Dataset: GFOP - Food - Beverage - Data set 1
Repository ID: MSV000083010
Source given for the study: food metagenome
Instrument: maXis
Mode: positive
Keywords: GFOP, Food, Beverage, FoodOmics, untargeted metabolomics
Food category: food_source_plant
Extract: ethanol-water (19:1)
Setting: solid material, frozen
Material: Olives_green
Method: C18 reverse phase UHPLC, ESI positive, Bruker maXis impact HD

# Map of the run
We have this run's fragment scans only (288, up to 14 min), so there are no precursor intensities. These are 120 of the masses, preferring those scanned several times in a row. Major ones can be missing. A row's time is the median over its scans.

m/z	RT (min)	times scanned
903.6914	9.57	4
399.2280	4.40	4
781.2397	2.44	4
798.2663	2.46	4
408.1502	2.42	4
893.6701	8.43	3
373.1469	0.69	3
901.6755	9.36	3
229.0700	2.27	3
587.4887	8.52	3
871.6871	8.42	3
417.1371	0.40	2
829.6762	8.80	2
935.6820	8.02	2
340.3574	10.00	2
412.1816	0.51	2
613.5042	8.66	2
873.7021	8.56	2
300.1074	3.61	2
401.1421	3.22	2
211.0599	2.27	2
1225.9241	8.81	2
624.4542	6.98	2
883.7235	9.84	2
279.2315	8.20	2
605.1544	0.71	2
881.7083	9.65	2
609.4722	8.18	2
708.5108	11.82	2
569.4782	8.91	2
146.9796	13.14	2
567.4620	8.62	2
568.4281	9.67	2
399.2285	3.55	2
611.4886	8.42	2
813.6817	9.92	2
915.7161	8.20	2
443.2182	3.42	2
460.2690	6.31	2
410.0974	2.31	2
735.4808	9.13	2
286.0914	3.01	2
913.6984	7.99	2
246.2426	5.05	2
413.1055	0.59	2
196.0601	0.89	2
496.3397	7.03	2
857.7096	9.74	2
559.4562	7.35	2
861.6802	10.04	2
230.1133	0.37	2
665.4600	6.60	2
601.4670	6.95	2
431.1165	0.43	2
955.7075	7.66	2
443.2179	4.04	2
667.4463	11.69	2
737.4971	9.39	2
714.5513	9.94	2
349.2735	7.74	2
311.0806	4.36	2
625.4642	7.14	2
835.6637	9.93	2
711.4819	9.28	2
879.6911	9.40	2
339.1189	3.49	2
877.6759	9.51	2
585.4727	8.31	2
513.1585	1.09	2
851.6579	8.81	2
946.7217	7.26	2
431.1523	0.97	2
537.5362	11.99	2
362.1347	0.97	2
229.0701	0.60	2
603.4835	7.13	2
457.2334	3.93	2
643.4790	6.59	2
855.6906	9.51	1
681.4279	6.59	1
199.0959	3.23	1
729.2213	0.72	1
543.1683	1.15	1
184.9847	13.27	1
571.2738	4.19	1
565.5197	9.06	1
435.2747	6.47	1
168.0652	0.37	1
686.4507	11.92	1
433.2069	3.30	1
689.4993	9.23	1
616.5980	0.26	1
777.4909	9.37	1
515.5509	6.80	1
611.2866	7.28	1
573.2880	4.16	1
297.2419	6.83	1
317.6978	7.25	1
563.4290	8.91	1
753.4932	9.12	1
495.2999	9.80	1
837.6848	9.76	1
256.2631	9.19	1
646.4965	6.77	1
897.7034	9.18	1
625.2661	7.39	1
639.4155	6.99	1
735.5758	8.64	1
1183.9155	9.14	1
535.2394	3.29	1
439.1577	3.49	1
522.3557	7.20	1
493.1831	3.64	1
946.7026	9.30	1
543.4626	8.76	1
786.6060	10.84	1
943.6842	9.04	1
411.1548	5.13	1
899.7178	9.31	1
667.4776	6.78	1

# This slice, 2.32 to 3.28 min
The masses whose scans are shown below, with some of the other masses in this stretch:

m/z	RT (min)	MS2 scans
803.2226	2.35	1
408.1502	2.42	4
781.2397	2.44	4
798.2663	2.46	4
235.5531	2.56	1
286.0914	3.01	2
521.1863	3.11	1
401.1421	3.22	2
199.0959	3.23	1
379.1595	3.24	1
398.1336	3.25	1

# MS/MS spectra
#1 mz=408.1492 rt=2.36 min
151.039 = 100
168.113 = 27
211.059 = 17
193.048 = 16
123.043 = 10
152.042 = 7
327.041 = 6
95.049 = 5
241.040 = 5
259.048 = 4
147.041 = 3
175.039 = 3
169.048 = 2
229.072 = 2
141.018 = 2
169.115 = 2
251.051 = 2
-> Tentative: Secologanoside 7-methyl ester (C16H22O11, [M+NH4]+), C=CC1C(OC2OC(CO)C(O)C(O)C2O)OC=C(C(=O)O)C1CC(=O)O, or a close isomer.
Peak assignments:
  211.059: C10H11O5+
  193.048: C10H9O4+
  175.039: C10H7O3+
  151.039: C8H7O3+
  141.018: C6H5O4+
  123.043: C7H7O2+
  95.049: C6H7O+

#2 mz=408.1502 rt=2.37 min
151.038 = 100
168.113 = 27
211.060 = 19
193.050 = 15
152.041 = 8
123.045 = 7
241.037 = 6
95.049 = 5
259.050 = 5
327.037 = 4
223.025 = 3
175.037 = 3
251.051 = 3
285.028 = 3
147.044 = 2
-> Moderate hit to Secologanoside 7-methyl ester, C=CC1C(OC2OC(CO)C(O)C(O)C2O)OC=C(C(=O)O)C1CC(=O)O; C16H22O11 as [M+NH4]+. The formula is firmer than the structure.
Peak assignments:
  211.060: C10H11O5+
  193.050: C10H9O4+
  175.037: C10H7O3+
  151.038: C8H7O3+
  147.044: C9H7O2+
  123.045: C7H7O2+
  95.049: C6H7O+

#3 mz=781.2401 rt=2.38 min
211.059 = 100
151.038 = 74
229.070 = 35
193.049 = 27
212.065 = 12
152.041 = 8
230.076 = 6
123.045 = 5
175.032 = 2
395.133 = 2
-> Elutes with scan 1, and the two masses fit one molecule, C16H22O11, as [M+NH4]+ there and [2M+H]+ here. So this ion is probably C32H45O22+.
Peak assignments:
  229.070: C10H13O6+
  211.059: C10H11O5+
  193.049: C10H9O4+
  151.038: C8H7O3+
  123.045: C7H7O2+
Ranked candidates for C16H22O11 [2M+H]+:
  Secologanoside 7-methyl ester, C=CC1C(OC2OC(CO)C(O)C(O)C2O)OC=C(C(=O)O)C1CC(=O)O, p=0.14
  something else, p=0.86

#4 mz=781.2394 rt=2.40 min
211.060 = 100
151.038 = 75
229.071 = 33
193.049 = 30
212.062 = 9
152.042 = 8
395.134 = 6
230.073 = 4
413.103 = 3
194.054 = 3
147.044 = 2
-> Comes out with scan 1, and together they fit one molecule, C16H22O11, as [M+NH4]+ there and [2M+H]+ here. That would make the ion C32H45O22+.
Peak assignments:
  395.134: C19H23O9+
  229.071: C10H13O6+
  211.060: C10H11O5+
  193.049: C10H9O4+
  151.038: C8H7O3+
Ranked candidates for C16H22O11 [2M+H]+:
  Secologanoside 7-methyl ester, C=CC1C(OC2OC(CO)C(O)C(O)C2O)OC=C(C(=O)O)C1CC(=O)O, p=0.14
  something else, p=0.86

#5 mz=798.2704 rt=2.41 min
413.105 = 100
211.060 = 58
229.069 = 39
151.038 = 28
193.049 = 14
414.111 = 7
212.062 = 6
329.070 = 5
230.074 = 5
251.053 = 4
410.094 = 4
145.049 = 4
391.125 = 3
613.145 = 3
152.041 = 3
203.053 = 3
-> Comes out with scan 1, and together they fit one molecule, C16H22O11, as [M+NH4]+ there and [2M+NH4]+ here. The ion is then C32H48NO22+.
Peak assignments:
  413.105: C18H21O11+
  329.070: C10H17O12+
  251.053: C12H11O6+
  229.069: C10H13O6+
  211.060: C10H11O5+
  193.049: C10H9O4+
  151.038: C8H7O3+

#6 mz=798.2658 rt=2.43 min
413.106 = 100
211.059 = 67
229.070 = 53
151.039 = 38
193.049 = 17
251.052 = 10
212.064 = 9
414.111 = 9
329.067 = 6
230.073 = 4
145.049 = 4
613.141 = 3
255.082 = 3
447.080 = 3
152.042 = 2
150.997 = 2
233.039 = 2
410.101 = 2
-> Appears at about the same time as scan 1, and together they fit one molecule, C16H22O11, as [M+NH4]+ there and [2M+NH4]+ here. The ion is then C32H48NO22+.
Peak assignments:
  413.106: C18H21O11+
  229.070: C10H13O6+
  211.059: C10H11O5+
  193.049: C10H9O4+
  151.039: C8H7O3+

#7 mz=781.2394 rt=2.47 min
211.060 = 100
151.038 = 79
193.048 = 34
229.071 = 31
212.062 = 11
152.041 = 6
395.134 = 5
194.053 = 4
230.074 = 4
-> Comes out with scan 1, and together they fit one molecule, C16H22O11, as [M+NH4]+ there and [2M+H]+ here. So this ion is probably C32H45O22+.
Peak assignments:
  395.134: C19H23O9+
  229.071: C10H13O6+
  211.060: C10H11O5+
  193.048: C10H9O4+
  151.038: C8H7O3+
Ranked candidates for C16H22O11 [2M+H]+:
  Secologanoside 7-methyl ester, C=CC1C(OC2OC(CO)C(O)C(O)C2O)OC=C(C(=O)O)C1CC(=O)O, p=0.14
  something else, p=0.86

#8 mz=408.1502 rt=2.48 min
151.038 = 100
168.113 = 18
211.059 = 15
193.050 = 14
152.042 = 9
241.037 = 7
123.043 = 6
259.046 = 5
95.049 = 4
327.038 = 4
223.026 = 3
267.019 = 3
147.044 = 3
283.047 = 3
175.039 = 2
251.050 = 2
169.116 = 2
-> Tentative: Secologanoside 7-methyl ester (C16H22O11, [M+NH4]+), C=CC1C(OC2OC(CO)C(O)C(O)C2O)OC=C(C(=O)O)C1CC(=O)O, or a close isomer.
Peak assignments:
  211.059: C10H11O5+
  193.050: C10H9O4+
  175.039: C10H7O3+
  151.038: C8H7O3+
  147.044: C9H7O2+
  123.043: C7H7O2+
  95.049: C6H7O+

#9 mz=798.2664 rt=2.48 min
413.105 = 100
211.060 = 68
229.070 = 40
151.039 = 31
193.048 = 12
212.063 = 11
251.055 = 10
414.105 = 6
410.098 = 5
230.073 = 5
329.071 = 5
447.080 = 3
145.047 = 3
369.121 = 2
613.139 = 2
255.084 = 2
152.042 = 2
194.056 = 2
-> Comes out with scan 1, and together they fit one molecule, C16H22O11, as [M+NH4]+ there and [2M+NH4]+ here. The ion is then C32H48NO22+.
Peak assignments:
  413.105: C18H21O11+
  329.071: C10H17O12+
  251.055: C12H11O6+
  229.070: C10H13O6+
  211.060: C10H11O5+
  193.048: C10H9O4+
  151.039: C8H7O3+

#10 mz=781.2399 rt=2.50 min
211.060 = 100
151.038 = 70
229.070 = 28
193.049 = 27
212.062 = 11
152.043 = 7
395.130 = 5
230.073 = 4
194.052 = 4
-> Appears at about the same time as scan 1, and the two masses fit one molecule, C16H22O11, as [M+NH4]+ there and [2M+H]+ here. That would make the ion C32H45O22+.
Peak assignments:
  395.130: C19H23O9+
  229.070: C10H13O6+
  211.060: C10H11O5+
  193.049: C10H9O4+
  151.038: C8H7O3+
Ranked candidates for C16H22O11 [2M+H]+:
  Secologanoside 7-methyl ester, C=CC1C(OC2OC(CO)C(O)C(O)C2O)OC=C(C(=O)O)C1CC(=O)O, p=0.14
  something else, p=0.86

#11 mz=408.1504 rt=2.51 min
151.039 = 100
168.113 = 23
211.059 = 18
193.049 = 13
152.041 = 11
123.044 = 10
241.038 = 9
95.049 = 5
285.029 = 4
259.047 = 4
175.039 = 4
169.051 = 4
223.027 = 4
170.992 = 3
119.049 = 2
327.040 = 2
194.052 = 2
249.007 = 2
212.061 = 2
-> Formula C16H22O11, ion [M+NH4]+. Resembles Secologanoside 7-methyl ester (O1C(CO)C(O)C(O)C(O)C1OC1OC=C(C(=O)O)C(CC(=O)O)C1C=C) but not peak for peak; possibly an isomer.
Peak assignments:
  211.059: C10H11O5+
  193.049: C10H9O4+
  175.039: C10H7O3+
  151.039: C8H7O3+
  123.044: C7H7O2+
  119.049: C8H7O+
  95.049: C6H7O+

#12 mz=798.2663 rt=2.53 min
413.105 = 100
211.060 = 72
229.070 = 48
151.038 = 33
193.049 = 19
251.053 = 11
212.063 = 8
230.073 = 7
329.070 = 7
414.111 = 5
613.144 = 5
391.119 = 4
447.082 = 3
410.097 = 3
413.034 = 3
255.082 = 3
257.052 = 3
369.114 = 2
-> Elutes with scan 1, and together they fit one molecule, C16H22O11, as [M+NH4]+ there and [2M+NH4]+ here. That would make the ion C32H48NO22+.
Peak assignments:
  613.144: C19H33O22+
  413.105: C18H21O11+
  329.070: C10H17O12+
  251.053: C12H11O6+
  229.070: C10H13O6+
  211.060: C10H11O5+
  193.049: C10H9O4+
  151.038: C8H7O3+

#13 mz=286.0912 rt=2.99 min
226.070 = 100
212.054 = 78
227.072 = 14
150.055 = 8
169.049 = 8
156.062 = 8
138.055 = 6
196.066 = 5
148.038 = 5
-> Neutral losses: C2H4O2 to 226.070. Candidate ion formulas, none certain: C12H16NO7+ 0.56. The first would be C12H15NO7 as [M+H]+. Under C12H16NO7+: fragment formulas: 226.070 C10H12NO5+, 212.054 C9H10NO5+, 169.049 C8H9O4+, 150.055 C8H8NO2+, 148.038 C8H6NO2+, 138.055 C7H8NO2+.

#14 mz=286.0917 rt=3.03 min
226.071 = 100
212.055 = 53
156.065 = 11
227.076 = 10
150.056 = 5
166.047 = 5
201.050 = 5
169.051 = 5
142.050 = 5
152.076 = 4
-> Neutral losses: C2H4O2 to 226.071. Candidate ion formulas, none certain: C12H16NO7+ 0.84. The first would be C12H15NO7 as [M+H]+. Under C12H16NO7+: assigned ions: 226.071 C10H12NO5+, 212.055 C9H10NO5+, 156.065 C7H10NO3+, 150.056 C8H8NO2+, 142.050 C6H8NO3+.

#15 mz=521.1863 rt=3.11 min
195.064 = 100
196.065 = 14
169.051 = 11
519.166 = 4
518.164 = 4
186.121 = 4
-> Best formula C25H22F2N8O3 as [M+H]+; not identified further.

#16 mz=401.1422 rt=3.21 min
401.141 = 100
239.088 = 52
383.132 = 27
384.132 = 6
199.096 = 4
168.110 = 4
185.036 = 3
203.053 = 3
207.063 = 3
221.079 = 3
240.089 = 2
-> Likely formula C16H26O10 ([M+Na]+, ion C16H26NaO10+). (p = 0.98).
Peak assignments:
  401.141: C16H26NaO10+ (precursor)
  383.132: C16H24NaO9+ (loss of H2O)
  239.088: C10H16NaO5+
  221.079: C10H14NaO4+
  207.063: C9H12NaO4+
  203.053: C6H12NaO6+
  199.096: C10H15O4+

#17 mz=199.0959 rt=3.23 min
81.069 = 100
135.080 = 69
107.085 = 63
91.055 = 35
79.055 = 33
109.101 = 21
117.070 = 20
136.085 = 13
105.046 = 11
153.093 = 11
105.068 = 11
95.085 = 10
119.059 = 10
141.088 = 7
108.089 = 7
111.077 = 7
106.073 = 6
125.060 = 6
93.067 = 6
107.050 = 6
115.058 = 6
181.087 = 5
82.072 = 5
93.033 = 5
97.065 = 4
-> Likely formula C10H14O4 ([M+H]+, ion C10H15O4+). (p = 0.95).
Peak assignments:
  135.080: C9H11O+ (loss of CH2O2 + H2O)
  125.060: C7H9O2+ (loss of C3H6O2)
  117.070: C9H9+
  109.101: C8H13+ (loss of C2H2O4)
  107.085: C8H11+ (loss of C2H4O4)
  97.065: C6H9O+
  95.085: C7H11+
  93.033: C6H5O+
  81.069: C6H9+
  79.055: C6H7+

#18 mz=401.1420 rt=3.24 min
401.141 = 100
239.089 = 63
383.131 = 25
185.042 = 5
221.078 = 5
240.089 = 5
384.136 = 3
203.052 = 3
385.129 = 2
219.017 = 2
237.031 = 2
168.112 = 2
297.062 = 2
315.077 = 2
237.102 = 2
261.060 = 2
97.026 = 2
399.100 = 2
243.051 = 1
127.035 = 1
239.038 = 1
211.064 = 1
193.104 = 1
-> Likely formula C16H26O10 ([M+Na]+, ion C16H26NaO10+). (p = 0.96).
Peak assignments:
  401.141: C16H26NaO10+ (precursor)
  383.131: C16H24NaO9+ (loss of H2O)
  239.089: C10H16NaO5+
  221.078: C10H14NaO4+
  203.052: C6H12NaO6+
  185.042: C6H10NaO5+

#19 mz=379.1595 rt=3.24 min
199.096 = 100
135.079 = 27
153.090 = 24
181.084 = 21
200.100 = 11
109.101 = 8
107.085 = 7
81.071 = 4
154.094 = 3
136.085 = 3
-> Elutes with scan 16, and together they fit one molecule, C16H26O10, as [M+Na]+ there and [M+H]+ here. That would make the ion C16H27O10+.
Peak assignments:
  199.096: C10H15O4+
  181.084: C10H13O3+
  153.090: C9H13O2+
  135.079: C9H11O+
  109.101: C8H13+
  107.085: C8H11+

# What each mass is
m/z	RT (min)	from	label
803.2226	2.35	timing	probably [2M+Na]+ of the molecule that gives 408.1502 (tentatively Secologanoside 7-methyl ester or an isomer)
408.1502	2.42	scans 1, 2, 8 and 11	tentatively Secologanoside 7-methyl ester or an isomer, C16H22O11 [M+NH4]+
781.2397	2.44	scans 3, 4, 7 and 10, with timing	probably [2M+H]+ of the molecule that gives 408.1502 (tentatively Secologanoside 7-methyl ester or an isomer)
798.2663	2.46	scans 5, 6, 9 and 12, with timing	probably [2M+NH4]+ of the molecule that gives 408.1502 (tentatively Secologanoside 7-methyl ester or an isomer)
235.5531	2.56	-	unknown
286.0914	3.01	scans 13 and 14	unknown
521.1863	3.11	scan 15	probably C25H22F2N8O3 [M+H]+
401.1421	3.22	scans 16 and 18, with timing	probably [M+Na]+ of the molecule that gives 379.1595 (C16H26O10)
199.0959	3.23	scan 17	probably C10H14O4 [M+H]+
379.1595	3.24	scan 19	probably C16H26O10 [M+H]+
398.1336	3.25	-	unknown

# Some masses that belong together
- At 2.42 min, 4 masses probably come from one molecule, tentatively Secologanoside 7-methyl ester or an isomer (C16H22O11): 408.1502 [M+NH4]+, 781.2397 [2M+H]+, 803.2226 [2M+Na]+ and 798.2663 [2M+NH4]+.
- At 3.24 min, 2 masses probably come from one molecule, C16H26O10: 379.1595 [M+H]+ and 401.1421 [M+Na]+.